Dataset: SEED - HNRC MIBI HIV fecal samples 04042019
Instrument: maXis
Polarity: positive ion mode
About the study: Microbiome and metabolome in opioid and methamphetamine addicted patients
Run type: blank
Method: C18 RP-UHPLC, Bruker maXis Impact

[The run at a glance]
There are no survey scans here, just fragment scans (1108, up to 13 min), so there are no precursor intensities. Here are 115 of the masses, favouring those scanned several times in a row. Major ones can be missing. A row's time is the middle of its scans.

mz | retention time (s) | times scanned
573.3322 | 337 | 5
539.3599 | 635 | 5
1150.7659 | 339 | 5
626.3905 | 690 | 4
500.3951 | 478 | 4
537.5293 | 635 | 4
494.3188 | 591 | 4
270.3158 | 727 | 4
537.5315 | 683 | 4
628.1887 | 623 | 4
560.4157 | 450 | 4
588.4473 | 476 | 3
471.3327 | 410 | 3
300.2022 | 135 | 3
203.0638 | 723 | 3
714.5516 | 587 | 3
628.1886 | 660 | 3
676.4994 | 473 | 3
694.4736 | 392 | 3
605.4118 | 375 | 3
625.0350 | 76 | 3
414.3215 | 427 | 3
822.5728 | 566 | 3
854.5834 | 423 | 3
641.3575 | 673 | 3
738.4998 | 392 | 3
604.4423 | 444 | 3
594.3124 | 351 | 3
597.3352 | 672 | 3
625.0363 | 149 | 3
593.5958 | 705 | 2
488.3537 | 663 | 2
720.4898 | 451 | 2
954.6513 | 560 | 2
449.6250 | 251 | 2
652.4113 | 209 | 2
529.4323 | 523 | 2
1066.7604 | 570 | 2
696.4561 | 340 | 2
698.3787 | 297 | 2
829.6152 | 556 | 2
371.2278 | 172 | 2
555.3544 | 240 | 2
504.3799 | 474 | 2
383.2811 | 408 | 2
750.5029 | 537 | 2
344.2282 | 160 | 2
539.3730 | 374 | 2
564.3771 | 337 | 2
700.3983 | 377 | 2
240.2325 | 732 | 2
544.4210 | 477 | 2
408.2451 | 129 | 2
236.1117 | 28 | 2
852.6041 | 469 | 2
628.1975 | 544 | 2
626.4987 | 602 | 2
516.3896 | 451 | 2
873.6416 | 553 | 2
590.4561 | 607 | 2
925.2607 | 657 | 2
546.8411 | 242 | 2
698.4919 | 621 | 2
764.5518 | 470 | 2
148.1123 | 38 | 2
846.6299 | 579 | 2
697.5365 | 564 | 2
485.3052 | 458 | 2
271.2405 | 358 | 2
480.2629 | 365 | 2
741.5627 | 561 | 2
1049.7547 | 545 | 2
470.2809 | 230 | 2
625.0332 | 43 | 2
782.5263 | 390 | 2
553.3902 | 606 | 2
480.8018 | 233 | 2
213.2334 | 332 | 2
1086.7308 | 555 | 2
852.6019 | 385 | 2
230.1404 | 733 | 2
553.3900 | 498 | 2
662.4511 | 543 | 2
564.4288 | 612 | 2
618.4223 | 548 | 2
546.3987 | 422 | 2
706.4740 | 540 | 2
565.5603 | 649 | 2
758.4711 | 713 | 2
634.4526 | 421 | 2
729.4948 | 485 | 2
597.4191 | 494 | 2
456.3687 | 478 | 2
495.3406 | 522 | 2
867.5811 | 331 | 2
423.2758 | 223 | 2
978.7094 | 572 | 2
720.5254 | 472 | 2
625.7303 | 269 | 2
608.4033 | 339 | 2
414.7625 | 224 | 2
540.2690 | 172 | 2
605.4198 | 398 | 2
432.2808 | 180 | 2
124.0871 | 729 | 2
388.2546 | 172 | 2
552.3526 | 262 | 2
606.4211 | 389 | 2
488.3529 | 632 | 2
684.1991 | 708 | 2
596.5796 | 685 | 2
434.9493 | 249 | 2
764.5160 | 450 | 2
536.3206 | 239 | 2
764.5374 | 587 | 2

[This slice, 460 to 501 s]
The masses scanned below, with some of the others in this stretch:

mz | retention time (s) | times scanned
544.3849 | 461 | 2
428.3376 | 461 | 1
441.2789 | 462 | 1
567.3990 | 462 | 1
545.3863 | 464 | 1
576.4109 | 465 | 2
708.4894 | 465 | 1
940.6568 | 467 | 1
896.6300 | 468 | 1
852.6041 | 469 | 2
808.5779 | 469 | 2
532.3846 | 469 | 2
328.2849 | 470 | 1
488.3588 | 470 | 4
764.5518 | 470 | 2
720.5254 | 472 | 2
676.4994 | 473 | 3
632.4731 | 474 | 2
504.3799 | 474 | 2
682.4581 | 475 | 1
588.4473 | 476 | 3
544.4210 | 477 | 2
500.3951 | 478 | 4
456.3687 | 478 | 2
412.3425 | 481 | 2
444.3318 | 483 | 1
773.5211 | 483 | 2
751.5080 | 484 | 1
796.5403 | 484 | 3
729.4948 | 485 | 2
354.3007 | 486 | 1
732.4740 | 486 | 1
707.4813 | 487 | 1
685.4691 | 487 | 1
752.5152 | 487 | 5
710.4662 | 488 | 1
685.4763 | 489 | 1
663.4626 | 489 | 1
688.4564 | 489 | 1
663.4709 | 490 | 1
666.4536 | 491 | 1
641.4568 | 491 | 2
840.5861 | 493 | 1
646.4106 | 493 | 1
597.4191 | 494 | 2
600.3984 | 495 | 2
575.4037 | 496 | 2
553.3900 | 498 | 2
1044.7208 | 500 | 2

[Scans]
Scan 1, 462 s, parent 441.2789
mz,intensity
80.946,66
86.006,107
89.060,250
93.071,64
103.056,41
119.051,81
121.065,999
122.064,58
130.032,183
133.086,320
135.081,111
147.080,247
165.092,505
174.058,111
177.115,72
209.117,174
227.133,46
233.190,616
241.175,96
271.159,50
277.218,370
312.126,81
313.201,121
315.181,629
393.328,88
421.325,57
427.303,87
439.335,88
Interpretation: Small ions: 93.071 C7H9+, 89.060 C4H9O2+. Commonly read as 89.060 (polyethylene glycol unit), though other structures fit.

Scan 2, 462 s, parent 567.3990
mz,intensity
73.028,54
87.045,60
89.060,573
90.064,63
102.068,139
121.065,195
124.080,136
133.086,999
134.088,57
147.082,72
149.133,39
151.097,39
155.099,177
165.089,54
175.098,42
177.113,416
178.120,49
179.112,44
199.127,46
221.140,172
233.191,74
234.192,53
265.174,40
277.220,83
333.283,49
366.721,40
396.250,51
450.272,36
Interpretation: Small ions: 89.060 C4H9O2+, 87.045 C4H7O2+, 73.028 C3H5O2+. Commonly read as 89.060 (polyethylene glycol unit), though other structures fit.

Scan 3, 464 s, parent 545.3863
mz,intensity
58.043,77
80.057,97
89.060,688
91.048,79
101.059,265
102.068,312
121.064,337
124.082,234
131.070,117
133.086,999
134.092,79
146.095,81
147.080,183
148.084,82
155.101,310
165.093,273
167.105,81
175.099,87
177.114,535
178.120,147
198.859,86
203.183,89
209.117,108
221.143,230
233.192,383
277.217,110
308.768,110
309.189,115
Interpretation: Ion formula probably C29H54NO8+. The selected precursor is its M+1 isotope peak. Confidence 0.85.

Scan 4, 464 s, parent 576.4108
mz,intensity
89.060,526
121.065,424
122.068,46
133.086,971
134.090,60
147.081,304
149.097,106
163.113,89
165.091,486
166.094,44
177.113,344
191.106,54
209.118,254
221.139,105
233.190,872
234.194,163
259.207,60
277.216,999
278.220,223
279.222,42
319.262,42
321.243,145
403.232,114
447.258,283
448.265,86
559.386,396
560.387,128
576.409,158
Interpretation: Tentatively Anapoe-X-114, CC(C)(C)CC(C)(C)c1ccc(OCCOCCOCCOCCOCCOCCOCCOCCO)cc1 or a related isomer (C30H54O9, [M+NH4]+). Confidence 0.52.
Candidates for C30H54O9 [M+NH4]+, with the chance of each:
  0.32 Anapoe-X-114, CC(C)(C)CC(C)(C)c1ccc(OCCOCCOCCOCCOCCOCCOCCOCCO)cc1
  0.11 CCCCCCCCc1ccc(OCCOCCOCCOCCOCCOCCOCCOCCO)cc1
  0.57 none of these
Assigned peaks:
  89.060 C4H9O2+
  121.065 C8H9O+
  149.097 C10H13O+
  163.113 C11H15O+
  191.106 C12H15O2+
  209.118 C12H17O3+
  259.207 C18H27O+
  277.216 C18H29O2+
  403.232 C20H35O8+
  447.258 C22H39O9+
  559.386 C30H55O9+ loss of NH3
  576.409 C30H58NO9+ precursor

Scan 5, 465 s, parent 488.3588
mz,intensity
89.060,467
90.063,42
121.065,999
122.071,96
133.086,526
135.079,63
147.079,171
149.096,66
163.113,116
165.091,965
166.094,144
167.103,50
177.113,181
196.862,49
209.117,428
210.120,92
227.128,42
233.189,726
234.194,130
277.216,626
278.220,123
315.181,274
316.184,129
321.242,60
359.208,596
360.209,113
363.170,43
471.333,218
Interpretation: Tentatively CC(C)(C)CC(C)(C)c1ccc(OCCOCCOCCOCCOCCOCCO)cc1 or a related isomer (C26H46O7, [M+NH4]+). Confidence 0.52. Likely class: Benzene and substituted derivatives.
Candidates for C26H46O7 [M+NH4]+, with the chance of each:
  0.40 CC(C)(C)CC(C)(C)c1ccc(OCCOCCOCCOCCOCCOCCO)cc1
  0.60 none of these
Assigned peaks:
  121.065 C8H9O+
  135.079 C9H11O+
  149.096 C10H13O+
  163.113 C11H15O+
  209.117 C12H17O3+
  227.128 C12H19O4+
  315.181 C16H27O6+
  359.208 C18H31O7+
  471.333 C26H47O7+ loss of NH3

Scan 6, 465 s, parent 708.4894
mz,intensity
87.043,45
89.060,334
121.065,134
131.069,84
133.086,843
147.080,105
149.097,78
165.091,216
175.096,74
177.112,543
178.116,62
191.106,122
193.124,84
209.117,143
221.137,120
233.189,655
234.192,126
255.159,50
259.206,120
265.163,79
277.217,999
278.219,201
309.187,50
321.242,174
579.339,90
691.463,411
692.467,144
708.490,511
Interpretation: Ion C36H70NO12+, likely [M+NH4]+ of C36H66O12; structure open. Confidence 0.87.
Candidates for C36H66O12 [M+NH4]+, with the chance of each:
  0.26 Octoxynol-11, CC(C)(C)CC(C)(C)c1ccc(OCCOCCOCCOCCOCCOCCOCCOCCOCCOCCOCCO)cc1
  0.20 CCCCCCCCc1ccc(OCCOCCOCCOCCOCCOCCOCCOCCOCCOCCOCCO)cc1
  0.54 none of these
Assigned peaks:
  87.043 C4H7O2+
  89.060 C4H9O2+
  121.065 C8H9O+
  149.097 C10H13O+
  191.106 C12H15O2+
  193.124 C12H17O2+
  209.117 C12H17O3+
  255.159 C14H23O4+
  259.206 C18H27O+
  265.163 C12H25O6+
  277.217 C18H29O2+
  309.187 C21H25O2+
  321.242 C20H33O3+
  579.339 C28H51O12+
  691.463 C36H67O12+ loss of NH3
  708.490 C36H70NO12+ precursor

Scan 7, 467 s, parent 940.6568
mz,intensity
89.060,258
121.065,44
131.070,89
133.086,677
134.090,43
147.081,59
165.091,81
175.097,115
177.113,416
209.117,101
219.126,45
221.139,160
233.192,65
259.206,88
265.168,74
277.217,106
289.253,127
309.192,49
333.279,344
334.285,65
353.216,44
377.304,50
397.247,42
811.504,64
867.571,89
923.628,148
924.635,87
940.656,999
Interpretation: Losses from the precursor: NH3 to 923.628. Small ions: 89.060 C4H9O2+. Commonly read as 89.060 (polyethylene glycol unit), though other structures fit.

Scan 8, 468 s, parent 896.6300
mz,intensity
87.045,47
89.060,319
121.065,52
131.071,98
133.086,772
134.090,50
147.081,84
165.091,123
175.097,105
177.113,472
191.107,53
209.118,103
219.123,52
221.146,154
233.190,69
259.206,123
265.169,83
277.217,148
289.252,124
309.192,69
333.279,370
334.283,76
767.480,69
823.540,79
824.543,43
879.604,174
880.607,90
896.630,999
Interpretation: Losses from the precursor: NH3 to 879.604. Small ions: 89.060 C4H9O2+, 87.045 C4H7O2+. Commonly read as 89.060 (polyethylene glycol unit), though other structures fit.

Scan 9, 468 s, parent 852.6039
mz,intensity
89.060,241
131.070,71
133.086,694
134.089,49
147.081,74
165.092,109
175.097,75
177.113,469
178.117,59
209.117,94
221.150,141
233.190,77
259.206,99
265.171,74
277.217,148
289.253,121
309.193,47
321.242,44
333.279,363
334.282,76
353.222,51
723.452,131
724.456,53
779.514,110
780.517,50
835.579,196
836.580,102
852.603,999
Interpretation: Ion C44H86NO14+, likely [M+NH4]+ of C44H82O14; structure open. Confidence 0.77.
Assigned peaks:
  89.060 C4H9O2+
  209.117 C12H17O3+
  259.206 C18H27O+
  277.217 C18H29O2+
  289.253 C20H33O+
  309.193 C14H29O7+
  321.242 C20H33O3+
  333.279 C22H37O2+
  723.452 C36H67O14+
  779.514 C40H75O14+ loss of C4H11N
  835.579 C44H83O14+ loss of NH3
  836.580 C43H82NO14+ loss of CH4
  852.603 C44H86NO14+ precursor

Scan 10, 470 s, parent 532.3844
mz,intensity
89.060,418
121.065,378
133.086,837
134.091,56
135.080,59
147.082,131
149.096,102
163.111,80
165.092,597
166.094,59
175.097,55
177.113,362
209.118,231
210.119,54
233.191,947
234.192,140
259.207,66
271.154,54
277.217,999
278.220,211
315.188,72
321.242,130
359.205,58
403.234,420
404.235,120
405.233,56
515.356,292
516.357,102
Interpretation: [M+NH4]+ of C28H50O8, probably CC(C)(C)CC(C)(C)c1ccc(OCCOCCOCCOCCOCCOCCOCCO)cc1. Confidence 0.76. Likely class: Benzene and substituted derivatives.
Candidates for C28H50O8 [M+NH4]+, with the chance of each:
  0.76 CC(C)(C)CC(C)(C)c1ccc(OCCOCCOCCOCCOCCOCCOCCO)cc1
  0.24 none of these
Assigned peaks:
  121.065 C8H9O+
  135.080 C9H11O+
  149.096 C10H13O+
  163.111 C11H15O+
  209.118 C12H17O3+
  259.207 C18H27O+
  271.154 C14H23O5+
  277.217 C18H29O2+
  359.205 C18H31O7+
  403.234 C20H35O8+
  515.356 C28H51O8+ loss of NH3

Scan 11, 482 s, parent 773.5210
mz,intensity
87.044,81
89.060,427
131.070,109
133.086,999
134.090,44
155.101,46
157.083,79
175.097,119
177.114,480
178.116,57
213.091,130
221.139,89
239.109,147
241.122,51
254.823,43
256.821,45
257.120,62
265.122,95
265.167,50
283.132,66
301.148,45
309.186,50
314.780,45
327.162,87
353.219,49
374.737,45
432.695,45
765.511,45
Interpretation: Small ions: 89.060 C4H9O2+, 87.044 C4H7O2+. Commonly read as 89.060 (polyethylene glycol unit), though other structures fit.

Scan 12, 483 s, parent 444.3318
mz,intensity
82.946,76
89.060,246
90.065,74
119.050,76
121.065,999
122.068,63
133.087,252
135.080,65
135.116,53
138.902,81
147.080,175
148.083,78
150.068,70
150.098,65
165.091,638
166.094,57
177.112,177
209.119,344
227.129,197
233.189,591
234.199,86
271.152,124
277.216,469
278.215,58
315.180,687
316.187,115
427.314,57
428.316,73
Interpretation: [M+NH4]+ of C24H42O6; best candidate, uncertain: CC(C)(C)CC(C)(C)c1ccc(OCCOCCOCCOCCOCCO)cc1. Confidence 0.68. Likely class: Benzene and substituted derivatives.
Candidates for C24H42O6 [M+NH4]+, with the chance of each:
  0.68 CC(C)(C)CC(C)(C)c1ccc(OCCOCCOCCOCCOCCO)cc1
  0.04 CCCCCC(C)(C)c1ccc(OCCOCCOCCOCCOCCO)cc1
  0.28 none of these
Assigned peaks:
  119.050 C8H7O+
  121.065 C8H9O+
  135.080 C9H11O+
  135.116 C10H15+
  209.119 C12H17O3+
  227.129 C12H19O4+
  315.180 C16H27O6+

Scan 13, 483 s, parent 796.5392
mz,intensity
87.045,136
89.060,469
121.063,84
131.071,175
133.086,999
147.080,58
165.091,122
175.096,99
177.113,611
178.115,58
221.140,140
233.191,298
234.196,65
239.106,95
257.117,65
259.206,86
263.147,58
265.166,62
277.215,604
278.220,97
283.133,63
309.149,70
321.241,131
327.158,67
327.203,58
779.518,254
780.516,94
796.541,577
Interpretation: Tentatively Triton X-100.13, CC(C)(C)CC(C)(C)c1ccc(OCCOCCOCCOCCOCCOCCOCCOCCOCCOCCOCCOCCOCCO)cc1 or a related isomer (C40H74O14, [M+NH4]+). Confidence 0.52.
Candidates for C40H74O14 [M+NH4]+, with the chance of each:
  0.32 Triton X-100.13, CC(C)(C)CC(C)(C)c1ccc(OCCOCCOCCOCCOCCOCCOCCOCCOCCOCCOCCOCCOCCO)cc1
  0.11 CCCCCCCCc1ccc(OCCOCCOCCOCCOCCOCCOCCOCCOCCOCCOCCOCCOCCO)cc1
  0.57 none of these
Assigned peaks:
  87.045 C4H7O2+
  89.060 C4H9O2+
  239.106 C16H15O2+
  257.117 C16H17O3+
  259.206 C18H27O+
  265.166 C12H25O6+
  277.215 C18H29O2+
  283.133 C18H19O3+
  309.149 C20H21O3+
  321.241 C20H33O3+
  327.158 C20H23O4+
  327.203 C14H31O8+
  779.518 C40H75O14+ loss of NH3
  780.516 C39H74NO14+ loss of CH4
  796.541 C40H78NO14+ precursor

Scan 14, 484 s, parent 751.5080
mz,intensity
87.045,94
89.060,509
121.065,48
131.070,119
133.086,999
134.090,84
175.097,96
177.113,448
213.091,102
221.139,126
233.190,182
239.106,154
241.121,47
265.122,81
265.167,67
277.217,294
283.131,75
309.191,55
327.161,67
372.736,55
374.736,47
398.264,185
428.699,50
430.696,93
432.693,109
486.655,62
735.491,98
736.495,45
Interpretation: Small ions: 89.060 C4H9O2+, 87.045 C4H7O2+. Commonly read as 89.060 (polyethylene glycol unit), though other structures fit.

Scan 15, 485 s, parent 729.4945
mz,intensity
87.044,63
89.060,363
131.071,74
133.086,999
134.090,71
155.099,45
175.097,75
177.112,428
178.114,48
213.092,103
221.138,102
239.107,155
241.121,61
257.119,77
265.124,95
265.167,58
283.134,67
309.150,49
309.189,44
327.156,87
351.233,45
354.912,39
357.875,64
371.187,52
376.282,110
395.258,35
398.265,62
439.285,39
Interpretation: Formula candidates: C43H69O9+ 0.27. Small ions: 89.060 C4H9O2+, 87.044 C4H7O2+. Commonly read as 89.060 (polyethylene glycol unit), though other structures fit.

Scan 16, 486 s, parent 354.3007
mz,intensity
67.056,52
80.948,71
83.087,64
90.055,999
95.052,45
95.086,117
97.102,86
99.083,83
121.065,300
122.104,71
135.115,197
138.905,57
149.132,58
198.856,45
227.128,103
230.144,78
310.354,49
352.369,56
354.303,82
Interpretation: A weak lead: FA 18:1 amide of alanine, C21H39NO3, [M+H]+. Confidence 0.53.
Assigned peaks:
  67.056 C5H7+
  83.087 C6H11+
  90.055 C3H8NO2+
  95.086 C7H11+
  97.102 C7H13+
  121.065 C8H9O+
  149.132 C11H17+
  354.303 C21H40NO3+ precursor

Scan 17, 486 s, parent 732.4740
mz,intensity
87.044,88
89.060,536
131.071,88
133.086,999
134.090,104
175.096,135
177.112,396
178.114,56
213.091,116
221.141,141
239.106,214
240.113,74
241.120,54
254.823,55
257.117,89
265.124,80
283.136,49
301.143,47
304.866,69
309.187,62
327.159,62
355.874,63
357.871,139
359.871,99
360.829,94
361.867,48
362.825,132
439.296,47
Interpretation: Ion formula probably C34H70NO15+. Confidence 0.51.
Assigned peaks:
  87.044 C4H7O2+
  89.060 C4H9O2+
  213.091 C14H13O2+
  239.106 C16H15O2+
  257.117 C16H17O3+
  265.124 C18H17O2+
  301.143 C18H21O4+
  309.187 C21H25O2+
  327.159 C20H23O4+

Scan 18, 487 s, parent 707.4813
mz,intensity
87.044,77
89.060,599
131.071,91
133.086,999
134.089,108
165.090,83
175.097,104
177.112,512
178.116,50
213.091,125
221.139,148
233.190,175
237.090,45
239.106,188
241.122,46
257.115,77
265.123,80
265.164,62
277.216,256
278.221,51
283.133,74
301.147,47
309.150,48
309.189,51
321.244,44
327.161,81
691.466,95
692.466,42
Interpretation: Small ions: 89.060 C4H9O2+, 87.044 C4H7O2+. Commonly read as 89.060 (polyethylene glycol unit), though other structures fit.

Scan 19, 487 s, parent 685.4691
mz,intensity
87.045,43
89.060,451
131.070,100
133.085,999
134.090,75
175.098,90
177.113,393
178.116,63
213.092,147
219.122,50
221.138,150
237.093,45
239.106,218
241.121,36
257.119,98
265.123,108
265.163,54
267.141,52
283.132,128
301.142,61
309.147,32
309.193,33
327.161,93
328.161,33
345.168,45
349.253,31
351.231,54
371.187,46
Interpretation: Formula candidates: C34H69O13+ 0.08. Small ions: 89.060 C4H9O2+. Commonly read as 89.060 (polyethylene glycol unit), though other structures fit.

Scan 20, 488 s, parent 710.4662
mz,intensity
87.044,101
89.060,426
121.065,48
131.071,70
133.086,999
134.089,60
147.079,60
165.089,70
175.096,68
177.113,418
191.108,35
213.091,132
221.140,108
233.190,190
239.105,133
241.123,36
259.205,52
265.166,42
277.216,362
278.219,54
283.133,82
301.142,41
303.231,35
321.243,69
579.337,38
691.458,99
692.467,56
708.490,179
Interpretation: Small ions: 89.060 C4H9O2+, 87.044 C4H7O2+. Commonly read as 89.060 (polyethylene glycol unit), though other structures fit.

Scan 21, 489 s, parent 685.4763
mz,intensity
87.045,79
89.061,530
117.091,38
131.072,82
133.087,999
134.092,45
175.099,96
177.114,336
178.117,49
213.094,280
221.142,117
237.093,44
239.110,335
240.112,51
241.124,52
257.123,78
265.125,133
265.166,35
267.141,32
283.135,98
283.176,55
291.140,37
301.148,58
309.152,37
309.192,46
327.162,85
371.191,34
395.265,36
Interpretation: Small ions: 89.061 C4H9O2+, 87.045 C4H7O2+. Commonly read as 89.061 (polyethylene glycol unit), though other structures fit.

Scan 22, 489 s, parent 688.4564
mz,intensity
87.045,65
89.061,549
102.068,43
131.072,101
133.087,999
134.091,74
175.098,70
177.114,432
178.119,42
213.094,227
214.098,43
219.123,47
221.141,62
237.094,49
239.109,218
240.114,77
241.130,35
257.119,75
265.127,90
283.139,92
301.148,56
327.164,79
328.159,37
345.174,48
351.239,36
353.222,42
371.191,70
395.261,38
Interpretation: Small ions: 89.061 C4H9O2+, 87.045 C4H7O2+. Commonly read as 89.061 (polyethylene glycol unit), though other structures fit.

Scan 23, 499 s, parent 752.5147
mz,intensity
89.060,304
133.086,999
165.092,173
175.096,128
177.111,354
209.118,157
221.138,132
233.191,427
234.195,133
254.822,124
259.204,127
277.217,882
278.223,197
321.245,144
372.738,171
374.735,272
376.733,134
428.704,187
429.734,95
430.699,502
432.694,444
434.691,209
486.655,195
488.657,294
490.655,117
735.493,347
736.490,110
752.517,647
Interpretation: Ion C38H74NO13+, likely [M+NH4]+ of C38H70O13; structure open. Confidence 0.84.
Candidates for C38H70O13 [M+NH4]+, with the chance of each:
  0.10 CC(C)(C)CC(C)(C)c1ccc(OCCOCCOCCOCCOCCOCCOCCOCCOCCOCCOCCOCCO)cc1
  0.09 CCCCCCCCc1ccc(OCCOCCOCCOCCOCCOCCOCCOCCOCCOCCOCCOCCO)cc1
  0.81 none of these
Assigned peaks:
  89.060 C4H9O2+
  209.118 C12H17O3+
  277.217 C18H29O2+
  321.245 C20H33O3+
  735.493 C38H71O13+ loss of NH3
  736.490 C37H70NO13+ loss of CH4
  752.517 C38H74NO13+ precursor

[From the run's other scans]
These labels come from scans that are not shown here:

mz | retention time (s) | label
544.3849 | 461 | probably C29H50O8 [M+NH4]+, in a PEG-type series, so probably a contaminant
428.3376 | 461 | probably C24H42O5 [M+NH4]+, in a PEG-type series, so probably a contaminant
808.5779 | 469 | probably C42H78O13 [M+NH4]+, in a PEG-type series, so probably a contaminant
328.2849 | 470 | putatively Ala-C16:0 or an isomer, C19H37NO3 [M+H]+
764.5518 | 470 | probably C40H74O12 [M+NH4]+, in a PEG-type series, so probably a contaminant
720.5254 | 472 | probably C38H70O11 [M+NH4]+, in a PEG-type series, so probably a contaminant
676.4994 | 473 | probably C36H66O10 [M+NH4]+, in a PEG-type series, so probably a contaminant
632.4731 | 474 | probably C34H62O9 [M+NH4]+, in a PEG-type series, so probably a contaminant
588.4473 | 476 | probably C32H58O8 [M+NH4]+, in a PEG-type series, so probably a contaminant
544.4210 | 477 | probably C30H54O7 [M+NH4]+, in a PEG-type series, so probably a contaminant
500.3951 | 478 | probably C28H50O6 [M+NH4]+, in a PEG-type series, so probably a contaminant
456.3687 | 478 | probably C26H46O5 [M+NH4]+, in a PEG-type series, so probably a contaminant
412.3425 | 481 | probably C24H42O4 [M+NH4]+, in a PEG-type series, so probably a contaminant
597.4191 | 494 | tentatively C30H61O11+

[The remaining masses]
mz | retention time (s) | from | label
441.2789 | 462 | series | probably an ethoxylated polymer, in a series 44.026 Da apart in neutral mass
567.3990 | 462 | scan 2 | unknown
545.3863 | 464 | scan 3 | perhaps an isotope peak of C29H54NO8+
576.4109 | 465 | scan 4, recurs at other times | tentatively Anapoe-X-114 or an isomer, C30H54O9 [M+NH4]+, usually a lab contaminant (perhaps background, or a peak's tail)
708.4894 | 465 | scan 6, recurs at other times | probably C36H66O12 [M+NH4]+ (perhaps background, or a peak's tail)
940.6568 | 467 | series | probably an ethoxylated polymer, in a series 44.026 Da apart in neutral mass
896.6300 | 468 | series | probably an ethoxylated polymer, in a series 44.026 Da apart in neutral mass
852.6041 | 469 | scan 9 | probably C44H82O14 [M+NH4]+, in a PEG-type series, so probably a contaminant
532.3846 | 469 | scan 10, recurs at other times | likely CC(C)(C)CC(C)(C)c1ccc(OCCOCCOCCOCCOCCOCCOCCO)cc1, C28H50O8 [M+NH4]+, usually a lab contaminant (perhaps background, or a peak's tail)
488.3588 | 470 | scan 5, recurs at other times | tentatively CC(C)(C)CC(C)(C)c1ccc(OCCOCCOCCOCCOCCOCCO)cc1 or an isomer, C26H46O7 [M+NH4]+, usually a lab contaminant (perhaps background, or a peak's tail)
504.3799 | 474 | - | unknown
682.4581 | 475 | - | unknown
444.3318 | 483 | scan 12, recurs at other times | tentatively CC(C)(C)CC(C)(C)c1ccc(OCCOCCOCCOCCOCCO)cc1, C24H42O6 [M+NH4]+, usually a lab contaminant (perhaps background, or a peak's tail)
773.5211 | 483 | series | probably an ethoxylated polymer, in a series 44.026 Da apart in neutral mass
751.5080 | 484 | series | probably an ethoxylated polymer, in a series 44.026 Da apart in neutral mass
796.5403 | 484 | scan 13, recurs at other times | tentatively Triton X-100.13 or an isomer, C40H74O14 [M+NH4]+, usually a lab contaminant (perhaps background, or a peak's tail)
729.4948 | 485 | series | probably an ethoxylated polymer, in a series 44.026 Da apart in neutral mass
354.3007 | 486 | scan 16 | tentatively FA 18:1 amide of alanine, C21H39NO3 [M+H]+
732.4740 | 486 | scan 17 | tentatively C34H70NO15+
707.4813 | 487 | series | probably an ethoxylated polymer, in a series 44.026 Da apart in neutral mass
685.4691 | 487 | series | probably an ethoxylated polymer, in a series 44.026 Da apart in neutral mass
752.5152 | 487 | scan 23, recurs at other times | probably C38H70O13 [M+NH4]+ (perhaps background, or a peak's tail)
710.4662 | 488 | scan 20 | unknown
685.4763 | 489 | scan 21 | unknown
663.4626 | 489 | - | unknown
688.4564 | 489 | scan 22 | unknown
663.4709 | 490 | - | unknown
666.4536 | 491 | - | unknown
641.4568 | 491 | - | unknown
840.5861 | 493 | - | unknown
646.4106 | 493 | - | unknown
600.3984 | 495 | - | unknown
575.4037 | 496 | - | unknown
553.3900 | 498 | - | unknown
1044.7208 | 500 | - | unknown